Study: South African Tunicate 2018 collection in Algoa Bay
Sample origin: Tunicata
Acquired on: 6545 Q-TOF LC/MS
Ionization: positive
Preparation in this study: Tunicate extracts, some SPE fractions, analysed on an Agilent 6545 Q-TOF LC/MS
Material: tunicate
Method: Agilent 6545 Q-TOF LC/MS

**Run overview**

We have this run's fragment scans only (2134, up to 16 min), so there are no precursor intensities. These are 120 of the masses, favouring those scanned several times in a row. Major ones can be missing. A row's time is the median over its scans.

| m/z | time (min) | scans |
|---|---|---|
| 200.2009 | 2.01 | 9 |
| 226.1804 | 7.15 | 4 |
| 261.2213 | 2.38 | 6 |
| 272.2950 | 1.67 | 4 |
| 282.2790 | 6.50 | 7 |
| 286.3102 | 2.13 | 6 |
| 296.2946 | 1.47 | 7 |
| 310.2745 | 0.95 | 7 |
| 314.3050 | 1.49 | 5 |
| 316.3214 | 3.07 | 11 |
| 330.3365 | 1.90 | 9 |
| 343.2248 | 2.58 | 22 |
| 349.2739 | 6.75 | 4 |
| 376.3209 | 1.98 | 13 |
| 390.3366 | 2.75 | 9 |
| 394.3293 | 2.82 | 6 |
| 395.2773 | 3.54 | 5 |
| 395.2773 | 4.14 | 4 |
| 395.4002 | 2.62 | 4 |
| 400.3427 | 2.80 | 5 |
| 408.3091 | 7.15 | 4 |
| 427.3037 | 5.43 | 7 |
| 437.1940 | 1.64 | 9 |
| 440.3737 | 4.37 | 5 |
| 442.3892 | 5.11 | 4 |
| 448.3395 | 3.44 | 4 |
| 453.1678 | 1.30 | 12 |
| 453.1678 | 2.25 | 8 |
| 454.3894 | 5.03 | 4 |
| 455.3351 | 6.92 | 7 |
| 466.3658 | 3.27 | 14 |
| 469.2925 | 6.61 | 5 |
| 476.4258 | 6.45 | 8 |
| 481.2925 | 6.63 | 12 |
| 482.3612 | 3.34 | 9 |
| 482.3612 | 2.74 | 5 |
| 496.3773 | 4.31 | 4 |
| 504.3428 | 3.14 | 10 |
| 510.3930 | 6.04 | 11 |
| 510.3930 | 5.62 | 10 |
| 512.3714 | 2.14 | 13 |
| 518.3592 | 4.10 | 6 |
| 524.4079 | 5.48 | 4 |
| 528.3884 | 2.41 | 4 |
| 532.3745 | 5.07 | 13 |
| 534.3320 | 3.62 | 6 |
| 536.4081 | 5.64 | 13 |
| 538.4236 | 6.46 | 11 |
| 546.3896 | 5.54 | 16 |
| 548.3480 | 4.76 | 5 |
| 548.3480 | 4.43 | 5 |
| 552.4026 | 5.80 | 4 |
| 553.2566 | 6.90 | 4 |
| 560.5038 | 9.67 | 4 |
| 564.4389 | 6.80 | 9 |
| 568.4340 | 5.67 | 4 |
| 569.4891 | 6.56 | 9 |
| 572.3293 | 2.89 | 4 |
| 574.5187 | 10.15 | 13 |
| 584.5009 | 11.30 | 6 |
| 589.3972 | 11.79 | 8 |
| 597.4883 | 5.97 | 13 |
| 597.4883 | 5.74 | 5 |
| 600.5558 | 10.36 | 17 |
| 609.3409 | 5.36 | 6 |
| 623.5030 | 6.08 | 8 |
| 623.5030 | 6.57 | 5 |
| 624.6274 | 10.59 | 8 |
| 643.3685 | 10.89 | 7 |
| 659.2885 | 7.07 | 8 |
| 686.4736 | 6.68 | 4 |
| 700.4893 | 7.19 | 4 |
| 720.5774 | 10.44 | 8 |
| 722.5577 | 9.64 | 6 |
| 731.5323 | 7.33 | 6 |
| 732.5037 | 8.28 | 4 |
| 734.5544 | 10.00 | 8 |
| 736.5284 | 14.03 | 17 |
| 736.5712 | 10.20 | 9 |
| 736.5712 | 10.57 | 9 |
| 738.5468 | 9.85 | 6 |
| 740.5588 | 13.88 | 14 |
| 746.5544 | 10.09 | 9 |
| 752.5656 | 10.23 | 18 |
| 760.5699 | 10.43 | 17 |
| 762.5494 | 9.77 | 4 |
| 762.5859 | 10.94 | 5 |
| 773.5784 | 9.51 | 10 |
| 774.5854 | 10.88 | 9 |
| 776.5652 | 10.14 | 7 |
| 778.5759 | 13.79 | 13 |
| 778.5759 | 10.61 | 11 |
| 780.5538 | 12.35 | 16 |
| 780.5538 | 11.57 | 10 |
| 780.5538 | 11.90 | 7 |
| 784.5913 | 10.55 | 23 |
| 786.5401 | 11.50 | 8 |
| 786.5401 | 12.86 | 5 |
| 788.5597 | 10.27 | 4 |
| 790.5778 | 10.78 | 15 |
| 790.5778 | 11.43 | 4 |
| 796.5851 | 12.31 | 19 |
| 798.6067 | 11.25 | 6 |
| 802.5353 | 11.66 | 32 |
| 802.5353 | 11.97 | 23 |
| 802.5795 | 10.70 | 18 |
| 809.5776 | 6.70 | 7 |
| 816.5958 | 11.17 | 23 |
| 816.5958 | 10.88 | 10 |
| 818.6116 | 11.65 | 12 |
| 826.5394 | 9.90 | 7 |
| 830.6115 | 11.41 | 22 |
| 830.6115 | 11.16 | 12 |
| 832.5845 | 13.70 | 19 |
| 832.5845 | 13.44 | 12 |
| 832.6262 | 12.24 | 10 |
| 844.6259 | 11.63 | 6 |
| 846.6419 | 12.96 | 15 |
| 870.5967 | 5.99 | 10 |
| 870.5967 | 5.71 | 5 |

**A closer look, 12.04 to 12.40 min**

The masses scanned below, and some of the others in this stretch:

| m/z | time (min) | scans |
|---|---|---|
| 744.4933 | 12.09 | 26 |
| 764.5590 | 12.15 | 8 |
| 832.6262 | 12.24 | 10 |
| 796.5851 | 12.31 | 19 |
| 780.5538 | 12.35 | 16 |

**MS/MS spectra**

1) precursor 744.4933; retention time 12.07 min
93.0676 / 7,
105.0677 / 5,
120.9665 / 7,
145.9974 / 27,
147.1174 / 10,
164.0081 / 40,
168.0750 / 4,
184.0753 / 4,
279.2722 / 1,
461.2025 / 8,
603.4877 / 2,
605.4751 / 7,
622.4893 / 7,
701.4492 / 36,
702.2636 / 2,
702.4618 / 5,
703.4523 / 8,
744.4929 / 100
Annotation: Ion C41H72NNaO7P+, likely [M+Na]+ of C41H72NO7P; structure open. Estimated probability 0.85.
Peak assignments: 145.9974 = C2H6NNaO3P+ | 147.1174 = C11H15+ | 164.0081 = C2H8NNaO4P+ | 622.4893 = C39H67NaO4+• | 701.4492 = C39H67NaO7P+ (loss of C2H5N) | 702.4618 = C39H68NaO7P+• | 744.4929 = C41H72NNaO7P+ precursor

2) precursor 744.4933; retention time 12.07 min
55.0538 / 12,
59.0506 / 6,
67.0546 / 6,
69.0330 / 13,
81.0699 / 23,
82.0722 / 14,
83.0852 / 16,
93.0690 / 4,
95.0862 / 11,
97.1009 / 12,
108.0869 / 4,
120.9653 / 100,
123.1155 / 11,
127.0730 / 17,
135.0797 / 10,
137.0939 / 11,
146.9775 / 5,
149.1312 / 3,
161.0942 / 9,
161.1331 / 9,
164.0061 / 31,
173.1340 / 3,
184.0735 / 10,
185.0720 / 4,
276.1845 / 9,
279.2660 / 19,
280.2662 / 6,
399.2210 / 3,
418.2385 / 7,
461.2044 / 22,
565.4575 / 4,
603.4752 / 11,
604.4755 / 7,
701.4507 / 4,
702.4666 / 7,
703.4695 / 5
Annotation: Ion formula probably C41H72NNaO7P+. Estimated probability 0.74.
Peak assignments: 55.0538 = C4H7+ | 67.0546 = C5H7+ | 69.0330 = C4H5O+ | 81.0699 = C6H9+ | 83.0852 = C6H11+ | 93.0690 = C7H9+ | 95.0862 = C7H11+ | 97.1009 = C7H13+ | 127.0730 = C5H12NaO2+ | 135.0797 = C9H11O+ | 137.0939 = C7H14NaO+ | 161.0942 = C9H14NaO+ | 161.1331 = C12H17+ | 279.2660 = C17H36NaO+ | 461.2044 = C23H35NaO6P+ | 701.4507 = C39H67NaO7P+ (loss of C2H5N)

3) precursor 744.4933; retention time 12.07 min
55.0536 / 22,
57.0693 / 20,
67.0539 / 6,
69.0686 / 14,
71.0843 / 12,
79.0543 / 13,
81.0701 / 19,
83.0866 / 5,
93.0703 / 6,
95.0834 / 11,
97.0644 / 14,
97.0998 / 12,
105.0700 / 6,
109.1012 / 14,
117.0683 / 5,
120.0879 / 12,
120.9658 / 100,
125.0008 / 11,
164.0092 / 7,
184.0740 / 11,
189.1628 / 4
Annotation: Ion formula probably C41H72NNaO7P+. This scan alone may not settle the call.

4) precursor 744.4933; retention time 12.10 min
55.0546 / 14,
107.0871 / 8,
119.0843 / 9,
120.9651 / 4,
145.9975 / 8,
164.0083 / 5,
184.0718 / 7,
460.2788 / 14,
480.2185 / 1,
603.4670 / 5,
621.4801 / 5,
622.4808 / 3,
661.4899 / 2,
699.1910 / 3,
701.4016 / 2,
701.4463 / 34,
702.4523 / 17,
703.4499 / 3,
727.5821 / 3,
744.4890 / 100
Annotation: Ion formula probably C41H72NNaO7P+.

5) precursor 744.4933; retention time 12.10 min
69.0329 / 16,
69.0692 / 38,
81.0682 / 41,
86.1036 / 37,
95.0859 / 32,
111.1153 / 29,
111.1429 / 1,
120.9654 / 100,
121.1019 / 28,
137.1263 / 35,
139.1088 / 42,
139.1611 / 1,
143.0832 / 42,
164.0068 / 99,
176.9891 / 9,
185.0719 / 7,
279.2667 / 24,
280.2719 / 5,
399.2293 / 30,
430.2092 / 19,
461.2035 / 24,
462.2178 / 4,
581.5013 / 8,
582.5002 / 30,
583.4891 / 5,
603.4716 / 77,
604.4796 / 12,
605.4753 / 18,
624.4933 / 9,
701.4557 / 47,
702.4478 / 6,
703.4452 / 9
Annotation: Ion formula probably C41H72NNaO7P+.

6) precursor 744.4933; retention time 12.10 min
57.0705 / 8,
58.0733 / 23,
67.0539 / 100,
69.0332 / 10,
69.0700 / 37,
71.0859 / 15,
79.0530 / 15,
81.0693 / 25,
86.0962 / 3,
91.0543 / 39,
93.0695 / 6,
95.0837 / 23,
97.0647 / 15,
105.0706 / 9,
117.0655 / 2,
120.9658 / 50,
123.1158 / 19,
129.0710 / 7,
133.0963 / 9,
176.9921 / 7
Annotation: Ion C41H72NNaO7P+, likely [M+Na]+ of C41H72NO7P; structure open. Estimated probability 0.75. Likely class: Glycerophospholipids. This scan alone may not settle the call.
Peak assignments: 57.0705 = C4H9+ | 67.0539 = C5H7+ | 69.0332 = C4H5O+ | 69.0700 = C5H9+ | 71.0859 = C5H11+ | 81.0693 = C6H9+ | 91.0543 = C7H7+ | 93.0695 = C7H9+ | 97.0647 = C6H9O+ | 105.0706 = C8H9+ | 123.1158 = C9H15+ | 176.9921 = C3H7NaO5P+

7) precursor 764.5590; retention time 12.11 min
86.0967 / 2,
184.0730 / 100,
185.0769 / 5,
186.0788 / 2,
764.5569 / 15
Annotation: Ion C44H79NO7P+, likely [M+H]+ of C44H78NO7P; structure open. Estimated probability 0.79.

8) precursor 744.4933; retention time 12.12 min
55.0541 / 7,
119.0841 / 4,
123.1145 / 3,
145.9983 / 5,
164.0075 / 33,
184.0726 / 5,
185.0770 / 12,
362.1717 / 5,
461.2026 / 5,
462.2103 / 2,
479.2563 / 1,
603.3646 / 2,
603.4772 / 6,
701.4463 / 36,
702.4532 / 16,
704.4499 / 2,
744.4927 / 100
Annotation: Ion formula probably C41H72NNaO7P+.

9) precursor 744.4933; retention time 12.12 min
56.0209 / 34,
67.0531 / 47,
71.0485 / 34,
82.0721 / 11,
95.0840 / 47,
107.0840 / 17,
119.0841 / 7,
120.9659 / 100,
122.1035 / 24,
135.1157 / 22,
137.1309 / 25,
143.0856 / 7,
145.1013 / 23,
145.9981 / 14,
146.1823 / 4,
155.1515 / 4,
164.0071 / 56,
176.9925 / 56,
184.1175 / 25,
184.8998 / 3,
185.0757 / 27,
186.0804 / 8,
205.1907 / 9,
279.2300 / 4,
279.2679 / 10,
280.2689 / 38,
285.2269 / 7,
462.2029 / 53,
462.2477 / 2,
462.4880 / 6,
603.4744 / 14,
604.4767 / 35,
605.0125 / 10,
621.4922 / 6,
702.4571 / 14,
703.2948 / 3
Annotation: Ion formula probably C41H72NNaO7P+. Estimated probability 0.75. Likely class: Glycerophospholipids.
Peak assignments: 71.0485 = C4H7O+ | 143.0856 = C11H11+ | 145.1013 = C11H13+ | 145.9981 = C2H6NNaO3P+ | 164.0071 = C6H5NaO4+• | 176.9925 = C3H7NaO5P+ | 279.2300 = C16H32NaO2+ | 279.2679 = C19H35O+ | 462.2029 = C22H34NNaO6P+ | 702.4571 = C39H68NaO7P+•

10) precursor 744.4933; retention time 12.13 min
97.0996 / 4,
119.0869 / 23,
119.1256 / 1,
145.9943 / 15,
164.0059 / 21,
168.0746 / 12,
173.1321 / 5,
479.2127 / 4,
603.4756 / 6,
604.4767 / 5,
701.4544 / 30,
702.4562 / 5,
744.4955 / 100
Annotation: Tentatively the lipid PE O-36:6 (C41H72NO7P, [M+Na]+).

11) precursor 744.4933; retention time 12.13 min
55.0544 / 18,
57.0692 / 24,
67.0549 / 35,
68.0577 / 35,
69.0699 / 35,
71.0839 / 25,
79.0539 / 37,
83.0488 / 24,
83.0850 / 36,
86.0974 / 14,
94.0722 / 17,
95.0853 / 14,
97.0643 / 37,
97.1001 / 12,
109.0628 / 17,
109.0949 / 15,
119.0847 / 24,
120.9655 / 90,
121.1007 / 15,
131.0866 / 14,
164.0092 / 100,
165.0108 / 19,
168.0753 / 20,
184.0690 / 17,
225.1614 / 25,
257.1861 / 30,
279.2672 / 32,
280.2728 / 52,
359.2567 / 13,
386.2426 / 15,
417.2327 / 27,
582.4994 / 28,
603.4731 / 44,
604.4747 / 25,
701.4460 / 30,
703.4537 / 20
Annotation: Ion formula probably C41H72NNaO7P+. This scan alone may not settle the call. Estimated probability 0.79.
Peak assignments: 55.0544 = C4H7+ | 57.0692 = C4H9+ | 67.0549 = C5H7+ | 69.0699 = C5H9+ | 79.0539 = C6H7+ | 83.0488 = C5H7O+ | 83.0850 = C6H11+ | 95.0853 = C7H11+ | 97.0643 = C6H9O+ | 97.1001 = C7H13+ | 109.0628 = C5H10NaO+ | 119.0847 = C9H11+ | 121.1007 = C9H13+ | 257.1861 = C16H26NaO+ | 386.2426 = C18H38NNaO4P+ | 703.4537 = C38H67NNaO7P+•

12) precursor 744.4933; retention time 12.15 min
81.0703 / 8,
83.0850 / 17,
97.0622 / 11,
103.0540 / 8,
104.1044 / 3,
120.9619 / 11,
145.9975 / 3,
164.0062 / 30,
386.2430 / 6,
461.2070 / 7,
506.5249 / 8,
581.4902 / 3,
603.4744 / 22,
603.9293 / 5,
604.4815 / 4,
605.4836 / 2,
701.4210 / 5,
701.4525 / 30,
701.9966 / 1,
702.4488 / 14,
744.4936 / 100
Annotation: Ion C41H72NNaO7P+, likely [M+Na]+ of C41H72NO7P; structure open. Estimated probability 0.85. Likely class: Glycerophospholipids.
Peak assignments: 81.0703 = C6H9+ | 83.0850 = C6H11+ | 97.0622 = C4H10NaO+ | 103.0540 = C8H7+ | 145.9975 = C2H6NNaO3P+ | 461.2070 = C23H35NaO6P+ | 701.4525 = C39H67NaO7P+ (loss of C2H5N) | 702.4488 = C38H66NNaO7P+ (loss of C3H6) | 744.4936 = C41H72NNaO7P+ precursor

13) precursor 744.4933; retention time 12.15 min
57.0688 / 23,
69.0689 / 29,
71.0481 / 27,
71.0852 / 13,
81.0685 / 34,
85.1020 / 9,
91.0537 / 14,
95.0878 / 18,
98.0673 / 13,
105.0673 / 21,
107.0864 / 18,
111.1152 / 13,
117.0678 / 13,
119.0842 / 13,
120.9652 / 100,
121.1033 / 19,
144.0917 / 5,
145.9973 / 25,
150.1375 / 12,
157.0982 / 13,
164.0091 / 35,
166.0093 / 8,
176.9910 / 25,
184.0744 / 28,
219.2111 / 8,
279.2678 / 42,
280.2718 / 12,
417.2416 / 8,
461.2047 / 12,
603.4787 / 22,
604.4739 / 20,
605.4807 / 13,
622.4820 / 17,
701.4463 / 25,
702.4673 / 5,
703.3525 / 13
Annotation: Ion formula C41H72NNaO7P+; adduct and structure open.

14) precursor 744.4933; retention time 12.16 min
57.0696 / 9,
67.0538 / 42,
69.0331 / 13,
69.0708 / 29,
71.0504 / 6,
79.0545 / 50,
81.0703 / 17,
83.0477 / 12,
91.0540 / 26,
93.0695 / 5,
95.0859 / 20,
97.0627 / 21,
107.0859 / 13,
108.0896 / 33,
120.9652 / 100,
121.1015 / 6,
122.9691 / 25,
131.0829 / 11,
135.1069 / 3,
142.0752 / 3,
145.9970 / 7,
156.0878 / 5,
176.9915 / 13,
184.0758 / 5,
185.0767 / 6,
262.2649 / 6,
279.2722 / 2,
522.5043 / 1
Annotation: Ion formula probably C41H72NNaO7P+. This scan alone may not settle the call. Estimated probability 0.83.
Peak assignments: 57.0696 = C4H9+ | 67.0538 = C5H7+ | 69.0331 = C4H5O+ | 69.0708 = C5H9+ | 79.0545 = C6H7+ | 81.0703 = C6H9+ | 91.0540 = C7H7+ | 93.0695 = C7H9+ | 95.0859 = C7H11+ | 97.0627 = C4H10NaO+ | 107.0859 = C8H11+ | 121.1015 = C9H13+ | 145.9970 = C2H6NNaO3P+ | 176.9915 = C3H7NaO5P+

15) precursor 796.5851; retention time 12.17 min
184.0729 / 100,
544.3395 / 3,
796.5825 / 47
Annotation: Ion C45H83NO8P+, likely [M+H]+ of C45H82NO8P; structure open. Estimated probability 0.93. Likely class: Glycerophospholipids. This scan alone may not settle the call.

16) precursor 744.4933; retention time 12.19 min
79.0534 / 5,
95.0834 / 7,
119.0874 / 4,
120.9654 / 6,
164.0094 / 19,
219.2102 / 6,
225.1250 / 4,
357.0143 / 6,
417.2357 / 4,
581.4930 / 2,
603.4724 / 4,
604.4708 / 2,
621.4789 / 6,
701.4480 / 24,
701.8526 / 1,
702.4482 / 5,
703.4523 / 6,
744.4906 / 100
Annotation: Ion C41H72NNaO7P+, likely [M+Na]+ of C41H72NO7P; structure open. Estimated probability 0.84. Likely class: Glycerophospholipids.
Peak assignments: 79.0534 = C6H7+ | 219.2102 = C16H27+ | 417.2357 = C19H39NaO6P+ | 701.4480 = C39H67NaO7P+ (loss of C2H5N) | 702.4482 = C38H66NNaO7P+ (loss of C3H6) | 744.4906 = C41H72NNaO7P+ precursor

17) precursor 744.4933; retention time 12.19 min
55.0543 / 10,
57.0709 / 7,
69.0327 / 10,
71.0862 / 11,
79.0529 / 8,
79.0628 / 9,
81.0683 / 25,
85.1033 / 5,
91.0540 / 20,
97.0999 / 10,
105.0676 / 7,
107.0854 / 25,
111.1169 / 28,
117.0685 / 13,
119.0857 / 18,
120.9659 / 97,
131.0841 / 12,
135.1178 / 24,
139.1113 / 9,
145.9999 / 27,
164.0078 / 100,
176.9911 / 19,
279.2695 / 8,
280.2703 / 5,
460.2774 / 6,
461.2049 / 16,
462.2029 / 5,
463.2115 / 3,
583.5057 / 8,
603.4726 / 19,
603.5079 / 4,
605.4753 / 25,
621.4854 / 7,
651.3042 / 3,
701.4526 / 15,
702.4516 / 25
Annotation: Likely the lipid PE O-36:6 (C41H72NO7P, [M+Na]+). Estimated probability 0.75.
Peak assignments: 55.0543 = C4H7+ | 69.0327 = C4H5O+ | 71.0862 = C5H11+ | 91.0540 = C7H7+ | 107.0854 = C8H11+ | 111.1169 = C8H15+ | 119.0857 = C9H11+ | 139.1113 = C9H15O+ | 145.9999 = C4H5NO3P+ | 164.0078 = C2H8NNaO4P+ | 279.2695 = C19H35O+ | 460.2774 = C21H44NNaO6P+ | 461.2049 = C23H35NaO6P+ | 462.2029 = C22H34NNaO6P+ | 701.4526 = C39H67NaO7P+ (loss of C2H5N)

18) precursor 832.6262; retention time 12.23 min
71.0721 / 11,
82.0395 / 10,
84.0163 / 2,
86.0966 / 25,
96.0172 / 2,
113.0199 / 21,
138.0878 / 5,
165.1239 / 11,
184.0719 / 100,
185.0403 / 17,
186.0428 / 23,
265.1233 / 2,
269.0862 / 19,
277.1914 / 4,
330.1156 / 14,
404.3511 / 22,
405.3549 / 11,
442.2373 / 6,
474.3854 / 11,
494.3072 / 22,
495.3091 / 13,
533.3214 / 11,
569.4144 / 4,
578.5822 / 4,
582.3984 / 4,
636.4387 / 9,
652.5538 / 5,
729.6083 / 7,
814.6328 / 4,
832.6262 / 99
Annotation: Formula only (level 4): ion C49H87NO7P+; adduct uncertain.
Peak assignments: 86.0966 = C5H12N+ | 404.3511 = C26H46NO2+ | 495.3091 = C27H46NO5P+• | 569.4144 = C36H58O3P+ | 636.4387 = C36H63NO6P+ (loss of C13H24O) | 832.6262 = C49H87NO7P+ precursor

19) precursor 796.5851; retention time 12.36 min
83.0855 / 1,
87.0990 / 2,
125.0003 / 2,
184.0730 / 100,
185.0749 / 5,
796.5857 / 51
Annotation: Ion formula C45H83NO8P+; adduct and structure open. Estimated probability 1.00. Likely class: Glycerophospholipids.

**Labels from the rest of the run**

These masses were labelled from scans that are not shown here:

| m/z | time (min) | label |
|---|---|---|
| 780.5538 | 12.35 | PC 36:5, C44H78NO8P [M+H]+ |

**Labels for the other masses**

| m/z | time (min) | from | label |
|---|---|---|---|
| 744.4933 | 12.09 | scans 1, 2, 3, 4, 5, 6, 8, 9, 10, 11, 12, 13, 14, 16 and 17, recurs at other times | likely PE O-36:6, C41H72NO7P [M+Na]+ (perhaps background, or a peak's tail) |
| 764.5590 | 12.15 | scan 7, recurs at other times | probably C44H78NO7P [M+H]+ (perhaps background, or a peak's tail) |
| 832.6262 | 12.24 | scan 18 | C49H87NO7P+ |
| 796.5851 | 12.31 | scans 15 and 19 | probably C45H82NO8P [M+H]+ |